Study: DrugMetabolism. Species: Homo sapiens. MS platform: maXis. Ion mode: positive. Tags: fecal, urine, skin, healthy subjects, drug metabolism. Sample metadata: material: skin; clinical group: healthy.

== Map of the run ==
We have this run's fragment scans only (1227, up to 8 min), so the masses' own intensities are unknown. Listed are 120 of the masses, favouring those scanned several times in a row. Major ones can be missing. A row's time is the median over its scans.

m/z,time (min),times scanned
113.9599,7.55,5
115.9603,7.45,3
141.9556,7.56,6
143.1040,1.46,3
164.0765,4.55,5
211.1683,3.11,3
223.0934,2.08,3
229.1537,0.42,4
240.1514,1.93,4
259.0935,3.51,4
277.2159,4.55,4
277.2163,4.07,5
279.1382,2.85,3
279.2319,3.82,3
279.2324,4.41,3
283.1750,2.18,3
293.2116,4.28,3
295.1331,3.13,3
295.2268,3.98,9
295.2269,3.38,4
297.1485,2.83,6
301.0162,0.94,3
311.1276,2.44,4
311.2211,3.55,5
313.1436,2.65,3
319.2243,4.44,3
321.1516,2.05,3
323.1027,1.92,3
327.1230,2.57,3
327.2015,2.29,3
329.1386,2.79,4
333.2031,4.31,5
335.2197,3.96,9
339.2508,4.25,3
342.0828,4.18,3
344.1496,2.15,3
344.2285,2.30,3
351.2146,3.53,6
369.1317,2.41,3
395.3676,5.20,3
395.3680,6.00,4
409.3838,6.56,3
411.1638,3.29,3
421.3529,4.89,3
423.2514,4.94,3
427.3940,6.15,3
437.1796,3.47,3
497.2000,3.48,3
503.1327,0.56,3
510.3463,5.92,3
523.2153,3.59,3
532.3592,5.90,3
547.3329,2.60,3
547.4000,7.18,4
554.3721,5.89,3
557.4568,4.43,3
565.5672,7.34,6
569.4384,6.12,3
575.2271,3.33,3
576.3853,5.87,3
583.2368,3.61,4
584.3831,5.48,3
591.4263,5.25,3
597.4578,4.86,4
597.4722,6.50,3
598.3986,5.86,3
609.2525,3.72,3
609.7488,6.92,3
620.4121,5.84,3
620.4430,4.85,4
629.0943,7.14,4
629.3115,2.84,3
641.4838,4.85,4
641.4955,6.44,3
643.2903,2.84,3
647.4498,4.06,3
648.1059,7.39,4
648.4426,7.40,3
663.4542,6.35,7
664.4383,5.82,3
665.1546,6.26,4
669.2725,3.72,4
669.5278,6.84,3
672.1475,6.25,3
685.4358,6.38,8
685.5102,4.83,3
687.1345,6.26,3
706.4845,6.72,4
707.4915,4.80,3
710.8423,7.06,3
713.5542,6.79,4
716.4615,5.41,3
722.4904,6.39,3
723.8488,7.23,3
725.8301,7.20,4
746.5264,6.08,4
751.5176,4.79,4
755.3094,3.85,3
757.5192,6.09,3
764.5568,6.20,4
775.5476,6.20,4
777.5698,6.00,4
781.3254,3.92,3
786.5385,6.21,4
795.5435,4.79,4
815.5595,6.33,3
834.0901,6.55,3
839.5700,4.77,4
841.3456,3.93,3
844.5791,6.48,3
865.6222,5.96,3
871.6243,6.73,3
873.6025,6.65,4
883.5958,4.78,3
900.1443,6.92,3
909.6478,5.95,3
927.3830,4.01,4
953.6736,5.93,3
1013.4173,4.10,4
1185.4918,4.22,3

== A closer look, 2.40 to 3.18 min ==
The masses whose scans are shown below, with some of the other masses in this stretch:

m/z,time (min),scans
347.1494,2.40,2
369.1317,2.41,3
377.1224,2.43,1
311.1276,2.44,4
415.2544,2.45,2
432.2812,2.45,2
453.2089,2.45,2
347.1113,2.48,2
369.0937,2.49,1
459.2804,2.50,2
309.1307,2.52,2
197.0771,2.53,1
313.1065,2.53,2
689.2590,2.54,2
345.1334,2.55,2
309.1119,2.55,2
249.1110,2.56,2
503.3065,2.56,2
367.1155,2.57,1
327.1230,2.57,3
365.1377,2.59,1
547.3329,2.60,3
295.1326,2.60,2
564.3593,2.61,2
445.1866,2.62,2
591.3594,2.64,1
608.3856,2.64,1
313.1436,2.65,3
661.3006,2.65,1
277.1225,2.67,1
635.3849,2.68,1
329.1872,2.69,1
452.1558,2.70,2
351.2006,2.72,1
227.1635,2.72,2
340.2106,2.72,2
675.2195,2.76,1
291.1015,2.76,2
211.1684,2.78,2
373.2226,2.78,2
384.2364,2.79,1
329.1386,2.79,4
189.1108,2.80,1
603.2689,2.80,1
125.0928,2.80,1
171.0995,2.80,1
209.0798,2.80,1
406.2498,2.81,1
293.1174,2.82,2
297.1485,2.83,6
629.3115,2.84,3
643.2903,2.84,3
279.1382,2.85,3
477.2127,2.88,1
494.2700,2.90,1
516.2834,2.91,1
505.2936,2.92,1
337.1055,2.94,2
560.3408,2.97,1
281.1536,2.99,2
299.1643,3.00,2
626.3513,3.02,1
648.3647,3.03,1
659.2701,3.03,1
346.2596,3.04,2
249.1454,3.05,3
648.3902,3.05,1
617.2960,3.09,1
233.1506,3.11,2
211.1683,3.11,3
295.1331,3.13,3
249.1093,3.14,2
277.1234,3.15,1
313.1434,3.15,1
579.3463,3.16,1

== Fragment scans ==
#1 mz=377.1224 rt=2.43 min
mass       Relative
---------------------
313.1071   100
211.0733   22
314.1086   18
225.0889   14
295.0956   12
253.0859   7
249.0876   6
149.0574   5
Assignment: Ion C19H21O8+, likely [M+H]+ of C19H20O8; structure open. Estimated probability 0.73.
Peak assignments:
313.1071 C18H17O5+ loss of CH2O2 + H2O
295.0956 C18H15O4+
253.0859 C16H13O3+
249.0876 C17H13O2+
225.0889 C15H13O2+
211.0733 C14H11O2+
149.0574 C9H9O2+

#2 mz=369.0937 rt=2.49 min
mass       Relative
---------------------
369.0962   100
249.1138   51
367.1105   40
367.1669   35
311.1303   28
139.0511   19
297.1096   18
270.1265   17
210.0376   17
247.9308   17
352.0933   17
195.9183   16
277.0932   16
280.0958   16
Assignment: The ion is C18H18NaO7+. This ion alone may not settle the call.

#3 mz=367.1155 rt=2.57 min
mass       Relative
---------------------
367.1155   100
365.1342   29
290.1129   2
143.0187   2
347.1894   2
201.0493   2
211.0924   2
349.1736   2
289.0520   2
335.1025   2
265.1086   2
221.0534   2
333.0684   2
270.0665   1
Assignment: The ion is C19H20NaO6+. This ion alone may not settle the call.

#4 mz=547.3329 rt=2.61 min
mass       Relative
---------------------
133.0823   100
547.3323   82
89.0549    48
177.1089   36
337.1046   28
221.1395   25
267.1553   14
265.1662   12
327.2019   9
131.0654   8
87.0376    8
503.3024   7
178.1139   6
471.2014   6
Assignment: Tentative composition C24H51O13+. Much of the strong signal is not assigned to this ion.

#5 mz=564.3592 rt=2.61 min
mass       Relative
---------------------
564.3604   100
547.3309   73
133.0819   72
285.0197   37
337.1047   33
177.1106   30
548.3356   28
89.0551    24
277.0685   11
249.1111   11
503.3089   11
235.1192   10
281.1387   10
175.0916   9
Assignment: Likely dodecaethylene glycol, OCCOCCOCCOCCOCCOCCOCCOCCOCCOCCOCCOCCO (C24H50O13, [M+NH4]+).

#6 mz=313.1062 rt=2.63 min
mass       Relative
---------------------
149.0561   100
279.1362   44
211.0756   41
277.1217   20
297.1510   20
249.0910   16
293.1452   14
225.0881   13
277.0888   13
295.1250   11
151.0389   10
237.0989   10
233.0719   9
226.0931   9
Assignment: Tentative composition C18H17O5+. Much of the strong signal is not assigned to this ion.

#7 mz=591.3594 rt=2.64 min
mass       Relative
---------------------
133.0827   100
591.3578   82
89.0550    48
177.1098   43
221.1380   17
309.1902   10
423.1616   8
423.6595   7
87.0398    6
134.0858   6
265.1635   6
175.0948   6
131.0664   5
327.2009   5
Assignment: The ion is C26H55O14+. A better scan would help confirm this. Much of the strong signal is not assigned to this ion.

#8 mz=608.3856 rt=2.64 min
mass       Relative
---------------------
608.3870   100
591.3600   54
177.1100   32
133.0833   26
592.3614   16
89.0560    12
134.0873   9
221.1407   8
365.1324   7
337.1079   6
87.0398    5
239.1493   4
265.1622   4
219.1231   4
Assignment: Best structure, with high confidence: HO-PEG13-OH, OCCOCCOCCOCCOCCOCCOCCOCCOCCOCCOCCOCCOCCO (C26H54O14, [M+NH4]+). A better scan would help confirm this. Estimated probability 0.93.
Chance of each structure for C26H54O14 [M+NH4]+:
0.93 HO-PEG13-OH, OCCOCCOCCOCCOCCOCCOCCOCCOCCOCCOCCOCCOCCO
0.07 not listed
Peak assignments:
608.3870 precursor
591.3600 C26H55O14+ loss of NH3
265.1622 C12H25O6+ from *CCOCCOCCOCCOCCOCCO
239.1493 C10H23O6+ from *OCCOCCOCCOCCOCCO
219.1231 C10H19O5+
177.1100 C8H17O4+ from *CCOCCOCCOCCO

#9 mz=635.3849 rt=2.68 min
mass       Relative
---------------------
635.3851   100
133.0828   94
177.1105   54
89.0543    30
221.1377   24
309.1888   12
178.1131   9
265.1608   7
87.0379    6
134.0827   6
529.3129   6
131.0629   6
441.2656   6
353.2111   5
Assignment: The ion is C28H59O15+. A better scan would help confirm this.

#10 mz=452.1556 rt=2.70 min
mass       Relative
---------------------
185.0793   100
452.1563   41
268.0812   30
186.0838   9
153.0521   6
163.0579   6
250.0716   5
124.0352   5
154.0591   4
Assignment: Ion C21H26NO10+, likely [M+H]+ of C21H25NO10; structure open. Estimated probability 0.89.
Chance of each structure for C21H25NO10 [M+H]+:
0.22 COc1cc(OC2OC(COC(=O)c3cccnc3)C(O)C(O)C2O)cc(OC)c1OC (in silico)
0.78 not listed
Peak assignments:
452.1563 precursor
268.0812 C12H14NO6+
250.0716 C12H12NO5+
185.0793 C9H13O4+
163.0579 C6H11O5+

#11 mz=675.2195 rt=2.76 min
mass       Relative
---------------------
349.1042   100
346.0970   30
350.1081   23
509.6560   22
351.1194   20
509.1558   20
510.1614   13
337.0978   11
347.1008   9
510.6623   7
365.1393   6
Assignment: Tentative composition C38H36NaO10+. Estimated probability 0.83.

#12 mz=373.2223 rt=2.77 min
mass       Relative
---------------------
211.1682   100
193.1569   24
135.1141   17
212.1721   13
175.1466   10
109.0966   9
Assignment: Ion C19H33O7+, likely [M+H]+ of C19H32O7; structure open. A better scan would help confirm this. Estimated probability 0.75.
Peak assignments:
211.1682 C13H23O2+
193.1569 C13H21O+
175.1466 C13H19+

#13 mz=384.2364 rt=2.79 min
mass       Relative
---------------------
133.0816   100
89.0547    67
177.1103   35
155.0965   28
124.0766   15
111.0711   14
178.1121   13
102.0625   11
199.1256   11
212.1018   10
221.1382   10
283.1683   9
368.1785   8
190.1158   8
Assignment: The ion is C18H35NNaO6+. This ion alone may not settle the call. Much of the strong signal is not assigned to this ion.

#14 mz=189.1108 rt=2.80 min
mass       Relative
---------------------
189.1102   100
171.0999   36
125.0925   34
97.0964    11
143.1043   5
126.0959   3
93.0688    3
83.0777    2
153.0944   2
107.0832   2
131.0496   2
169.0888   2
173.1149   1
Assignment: [M+H]+ of Azelaic acid (C9H16O4); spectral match. O=C(O)CCCCCCCC(=O)O.
Peak assignments:
189.1102 precursor
171.0999 C9H15O3+ loss of H2O

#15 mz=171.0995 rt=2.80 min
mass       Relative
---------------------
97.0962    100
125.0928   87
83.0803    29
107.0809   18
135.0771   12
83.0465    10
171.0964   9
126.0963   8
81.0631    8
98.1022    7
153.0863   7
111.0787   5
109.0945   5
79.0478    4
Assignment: Appears at about the same time as scan 14, and the two masses fit one molecule, C9H16O4, as [M+H]+ there and [M+H-H2O]+ here. So this ion is probably C9H15O3+.

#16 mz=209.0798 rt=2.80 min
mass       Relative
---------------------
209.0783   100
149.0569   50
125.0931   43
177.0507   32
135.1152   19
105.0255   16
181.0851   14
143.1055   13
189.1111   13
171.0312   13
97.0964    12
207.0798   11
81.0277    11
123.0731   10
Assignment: The ion is C11H13O4+. A better scan would help confirm this. Much of the strong signal is not assigned to this ion.

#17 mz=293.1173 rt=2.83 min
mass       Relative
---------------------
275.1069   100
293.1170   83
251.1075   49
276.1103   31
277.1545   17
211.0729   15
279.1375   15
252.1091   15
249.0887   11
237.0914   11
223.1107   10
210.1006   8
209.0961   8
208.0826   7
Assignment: Ion C19H17O3+, likely [M+H]+ of C19H16O3; structure open. Estimated probability 0.77.
Peak assignments:
293.1170 precursor
275.1069 C19H15O2+ loss of H2O
251.1075 C17H15O2+ loss of C2H2O
249.0887 C17H13O2+ loss of C2H4O
237.0914 C16H13O2+ loss of C3H4O
223.1107 C16H15O+ loss of C3H2O2
211.0729 C14H11O2+ loss of C5H6O
209.0961 C15H13O+ loss of C4H4O2

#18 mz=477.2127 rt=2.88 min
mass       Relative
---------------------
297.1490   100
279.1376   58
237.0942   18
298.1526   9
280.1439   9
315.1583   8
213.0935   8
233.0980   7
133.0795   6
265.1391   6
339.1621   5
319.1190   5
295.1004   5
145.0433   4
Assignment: Ion C25H33O9+, likely [M+H]+ of C25H32O9; structure open. Estimated probability 0.82.
Peak assignments:
339.1621 C14H27O9+
319.1190 C17H19O6+
315.1583 C19H23O4+
297.1490 C19H21O3+
295.1004 C11H19O9+
279.1376 C19H19O2+
237.0942 C9H17O7+

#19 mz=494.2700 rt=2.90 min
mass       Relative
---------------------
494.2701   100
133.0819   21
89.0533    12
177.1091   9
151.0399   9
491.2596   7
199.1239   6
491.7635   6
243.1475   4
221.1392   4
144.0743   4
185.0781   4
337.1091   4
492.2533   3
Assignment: Tentative composition C26H40NO8+. This ion alone may not settle the call.

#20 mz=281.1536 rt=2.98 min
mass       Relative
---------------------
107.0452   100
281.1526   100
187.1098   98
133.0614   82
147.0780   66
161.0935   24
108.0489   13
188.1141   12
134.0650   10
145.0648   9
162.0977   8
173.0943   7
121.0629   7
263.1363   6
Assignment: Tentative composition C19H21O2+. A better scan would help confirm this. Much of the strong signal is not assigned to this ion.

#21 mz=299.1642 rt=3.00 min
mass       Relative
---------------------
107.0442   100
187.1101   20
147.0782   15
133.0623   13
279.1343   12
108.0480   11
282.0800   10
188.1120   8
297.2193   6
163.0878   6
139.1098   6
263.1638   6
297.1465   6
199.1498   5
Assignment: Ion C19H23O3+, likely [M+H]+ of C19H22O3; structure open. Much of the strong signal is not assigned to this ion.

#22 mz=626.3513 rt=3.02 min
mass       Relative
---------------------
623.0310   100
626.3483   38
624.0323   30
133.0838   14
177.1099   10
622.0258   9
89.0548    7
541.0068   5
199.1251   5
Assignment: Tentative composition C32H52NO11+. A better scan would help confirm this. Much of the strong signal is not assigned to this ion.

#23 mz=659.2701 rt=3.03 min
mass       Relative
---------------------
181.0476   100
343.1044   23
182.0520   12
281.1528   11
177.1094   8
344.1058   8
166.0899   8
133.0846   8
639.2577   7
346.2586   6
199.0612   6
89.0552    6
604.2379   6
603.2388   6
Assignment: Ion C34H43O13+, likely [M+H]+ of C34H42O13; structure open. A better scan would help confirm this. Estimated probability 0.84.
Chance of each structure for C34H42O13 [M+H]+:
0.14 COc1cc(C(=O)OCC2OC(OC(CCc3ccc(O)cc3)CC(O)CCc3ccc(O)cc3)C(O)C(O)C2O)cc(OC)c1O (in silico)
0.86 not listed
Peak assignments:
603.2388 C31H39O12+ loss of C3H4O
343.1044 C15H19O9+
281.1528 C19H21O2+
199.0612 C9H11O5+
181.0476 C9H9O4+
133.0846 C6H13O3+

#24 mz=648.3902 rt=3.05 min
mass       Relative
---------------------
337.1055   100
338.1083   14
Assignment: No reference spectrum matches. Candidate ion formulas, none certain: C39H54NO7+ 0.19.

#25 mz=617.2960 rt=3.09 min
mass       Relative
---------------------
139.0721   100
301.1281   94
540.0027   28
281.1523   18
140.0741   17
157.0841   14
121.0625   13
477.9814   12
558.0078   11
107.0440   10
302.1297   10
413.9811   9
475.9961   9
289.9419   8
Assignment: Tentative composition C33H45O11+. Much of the strong signal is not assigned to this ion.

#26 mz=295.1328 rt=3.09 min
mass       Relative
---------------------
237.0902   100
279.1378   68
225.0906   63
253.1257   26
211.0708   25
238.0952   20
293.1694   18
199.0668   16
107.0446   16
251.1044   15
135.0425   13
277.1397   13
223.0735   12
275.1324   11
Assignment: Tentative composition C19H19O3+.

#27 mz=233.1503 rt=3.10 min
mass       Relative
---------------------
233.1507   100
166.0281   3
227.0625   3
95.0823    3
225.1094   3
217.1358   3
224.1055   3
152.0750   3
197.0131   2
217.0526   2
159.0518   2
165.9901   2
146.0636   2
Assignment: Tentative composition C13H22NaO2+. This ion alone may not settle the call.

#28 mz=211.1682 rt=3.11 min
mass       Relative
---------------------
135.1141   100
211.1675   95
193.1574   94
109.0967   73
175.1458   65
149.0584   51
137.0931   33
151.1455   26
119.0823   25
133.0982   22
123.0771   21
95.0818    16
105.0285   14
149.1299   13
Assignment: The ion is C13H23O2+. A better scan would help confirm this. Much of the strong signal is not assigned to this ion.

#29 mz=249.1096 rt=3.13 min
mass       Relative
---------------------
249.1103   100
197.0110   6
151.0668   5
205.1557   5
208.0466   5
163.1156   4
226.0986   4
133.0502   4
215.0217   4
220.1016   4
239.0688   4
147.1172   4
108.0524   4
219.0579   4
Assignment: The ion is C12H18NaO4+. This ion alone may not settle the call.

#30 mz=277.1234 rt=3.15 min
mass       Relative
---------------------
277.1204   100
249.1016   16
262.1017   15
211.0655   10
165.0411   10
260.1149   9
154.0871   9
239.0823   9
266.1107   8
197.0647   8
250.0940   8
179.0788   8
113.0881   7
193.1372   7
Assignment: Tentative composition C19H17O2+. A better scan would help confirm this.

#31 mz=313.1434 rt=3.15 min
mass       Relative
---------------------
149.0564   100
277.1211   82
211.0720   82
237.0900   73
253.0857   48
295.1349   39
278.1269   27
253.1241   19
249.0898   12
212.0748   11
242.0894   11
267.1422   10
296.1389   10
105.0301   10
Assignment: Tentative composition C19H21O4+. A better scan would help confirm this.

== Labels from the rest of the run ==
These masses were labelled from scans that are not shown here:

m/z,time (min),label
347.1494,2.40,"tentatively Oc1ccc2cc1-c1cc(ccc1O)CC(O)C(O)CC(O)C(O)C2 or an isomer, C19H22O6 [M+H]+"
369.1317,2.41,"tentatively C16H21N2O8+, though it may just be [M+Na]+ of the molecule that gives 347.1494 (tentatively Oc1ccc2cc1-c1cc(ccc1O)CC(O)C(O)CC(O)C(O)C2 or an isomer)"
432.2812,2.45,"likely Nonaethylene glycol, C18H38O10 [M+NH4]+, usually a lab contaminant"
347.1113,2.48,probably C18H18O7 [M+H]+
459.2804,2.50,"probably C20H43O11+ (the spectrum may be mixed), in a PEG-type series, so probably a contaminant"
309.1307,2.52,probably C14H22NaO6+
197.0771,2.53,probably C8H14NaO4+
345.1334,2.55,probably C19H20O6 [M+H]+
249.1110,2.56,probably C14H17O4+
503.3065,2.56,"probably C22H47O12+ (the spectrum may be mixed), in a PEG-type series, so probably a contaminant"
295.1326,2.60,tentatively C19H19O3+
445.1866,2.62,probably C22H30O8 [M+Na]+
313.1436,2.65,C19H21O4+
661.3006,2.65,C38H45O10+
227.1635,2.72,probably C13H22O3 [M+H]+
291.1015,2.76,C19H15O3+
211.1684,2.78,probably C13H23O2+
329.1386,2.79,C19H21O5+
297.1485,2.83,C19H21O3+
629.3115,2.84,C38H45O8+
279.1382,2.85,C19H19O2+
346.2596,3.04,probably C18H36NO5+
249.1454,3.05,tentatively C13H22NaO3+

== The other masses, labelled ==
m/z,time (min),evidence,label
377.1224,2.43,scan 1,probably C19H20O8 [M+H]+
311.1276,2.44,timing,probably [M+H-2H2O]+ of the molecule that gives 347.1494 (tentatively Oc1ccc2cc1-c1cc(ccc1O)CC(O)C(O)CC(O)C(O)C2 or an isomer)
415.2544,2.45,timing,"probably [M+H]+ of the molecule that gives 432.2812 (likely Nonaethylene glycol), usually a lab contaminant"
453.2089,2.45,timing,"probably [M+K]+ of the molecule that gives 432.2812 (likely Nonaethylene glycol), usually a lab contaminant"
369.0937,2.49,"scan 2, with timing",probably [M+Na]+ of the molecule that gives 347.1113 (C18H18O7)
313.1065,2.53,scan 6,tentatively C18H17O5+ (the spectrum may be mixed)
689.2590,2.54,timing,probably [2M+H]+ of the molecule that gives 345.1334 (C19H20O6)
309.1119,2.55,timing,probably [M+H-2H2O]+ of the molecule that gives 345.1334 (C19H20O6)
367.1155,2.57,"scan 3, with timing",probably [M+Na]+ of the molecule that gives 345.1334 (C19H20O6)
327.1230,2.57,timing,probably [M+H-H2O]+ of the molecule that gives 345.1334 (C19H20O6)
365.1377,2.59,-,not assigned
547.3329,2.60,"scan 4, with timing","probably [M+H]+ of the molecule that gives 564.3593 (likely dodecaethylene glycol), usually a lab contaminant"
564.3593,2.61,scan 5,"likely dodecaethylene glycol, C24H50O13 [M+NH4]+, usually a lab contaminant"
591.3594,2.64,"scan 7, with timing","probably [M+H]+ of the molecule that gives 608.3856 (likely HO-PEG13-OH), usually a lab contaminant"
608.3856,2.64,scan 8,"likely HO-PEG13-OH, C26H54O14 [M+NH4]+, usually a lab contaminant"
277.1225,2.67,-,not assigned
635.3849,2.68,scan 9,"probably C28H59O15+, in a PEG-type series, so probably a contaminant"
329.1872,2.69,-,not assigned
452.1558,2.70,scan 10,probably C21H25NO10 [M+H]+
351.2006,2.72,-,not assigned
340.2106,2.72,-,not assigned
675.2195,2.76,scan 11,tentatively C38H36NaO10+
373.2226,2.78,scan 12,probably C19H32O7 [M+H]+
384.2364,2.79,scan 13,probably C18H35NNaO6+ (the spectrum may be mixed)
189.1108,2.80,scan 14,"putatively Azelaic acid, C9H16O4 [M+H]+"
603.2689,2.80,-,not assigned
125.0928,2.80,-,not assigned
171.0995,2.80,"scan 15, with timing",probably [M+H-H2O]+ of the molecule that gives 189.1108 (putatively Azelaic acid)
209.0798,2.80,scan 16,probably C11H13O4+ (the spectrum may be mixed)
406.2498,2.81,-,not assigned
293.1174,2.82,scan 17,probably C19H16O3 [M+H]+
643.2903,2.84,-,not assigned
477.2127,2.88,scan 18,probably C25H32O9 [M+H]+
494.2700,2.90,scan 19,tentatively C26H40NO8+
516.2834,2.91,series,"probably an ethoxylated polymer, one of a series with steps of C2H4O"
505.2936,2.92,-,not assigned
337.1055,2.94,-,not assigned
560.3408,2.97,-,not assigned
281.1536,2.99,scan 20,tentatively C19H21O2+ (the spectrum may be mixed)
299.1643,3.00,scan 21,probably C19H22O3 [M+H]+ (the spectrum may be mixed)
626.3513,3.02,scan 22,"tentatively C32H52NO11+ (the spectrum may be mixed), in a PEG-type series, so probably a contaminant"
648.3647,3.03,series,"probably an ethoxylated polymer, one of a series with steps of C2H4O"
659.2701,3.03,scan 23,probably C34H42O13 [M+H]+
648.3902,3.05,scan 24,not assigned
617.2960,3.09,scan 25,tentatively C33H45O11+ (the spectrum may be mixed)
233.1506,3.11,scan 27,tentatively C13H22NaO2+
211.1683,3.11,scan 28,probably C13H23O2+ (the spectrum may be mixed)
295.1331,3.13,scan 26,tentatively C19H19O3+
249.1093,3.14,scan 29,probably C12H18NaO4+
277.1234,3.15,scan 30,tentatively C19H17O2+
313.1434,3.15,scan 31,tentatively C19H21O4+
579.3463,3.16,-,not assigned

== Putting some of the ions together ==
- At 2.40 min, 2 masses probably come from one molecule, tentatively Oc1ccc2cc1-c1cc(ccc1O)CC(O)C(O)CC(O)C(O)C2 or an isomer (C19H22O6): 347.1494 [M+H]+ and 311.1276 [M+H-2H2O]+.
- At 2.45 min, 3 masses probably come from one molecule, likely Nonaethylene glycol (C18H38O10), usually a lab contaminant: 432.2812 [M+NH4]+, 415.2544 [M+H]+ and 453.2089 [M+K]+.
- At 2.48 min, 2 masses probably come from one molecule, C18H18O7: 347.1113 [M+H]+ and 369.0937 [M+Na]+.
- At 2.55 min, 5 masses probably come from one molecule, C19H20O6: 345.1334 [M+H]+, 367.1155 [M+Na]+, 327.1230 [M+H-H2O]+, 309.1119 [M+H-2H2O]+ and 689.2590 [2M+H]+.
- At 2.61 min, 2 masses probably come from one molecule, likely dodecaethylene glycol (C24H50O13), usually a lab contaminant: 564.3593 [M+NH4]+ and 547.3329 [M+H]+.
- At 2.64 min, 2 masses probably come from one molecule, likely HO-PEG13-OH (C26H54O14), usually a lab contaminant: 608.3856 [M+NH4]+ and 591.3594 [M+H]+.
- At 2.80 min, 2 masses probably come from one molecule, putatively Azelaic acid (C9H16O4): 189.1108 [M+H]+ and 171.0995 [M+H-H2O]+.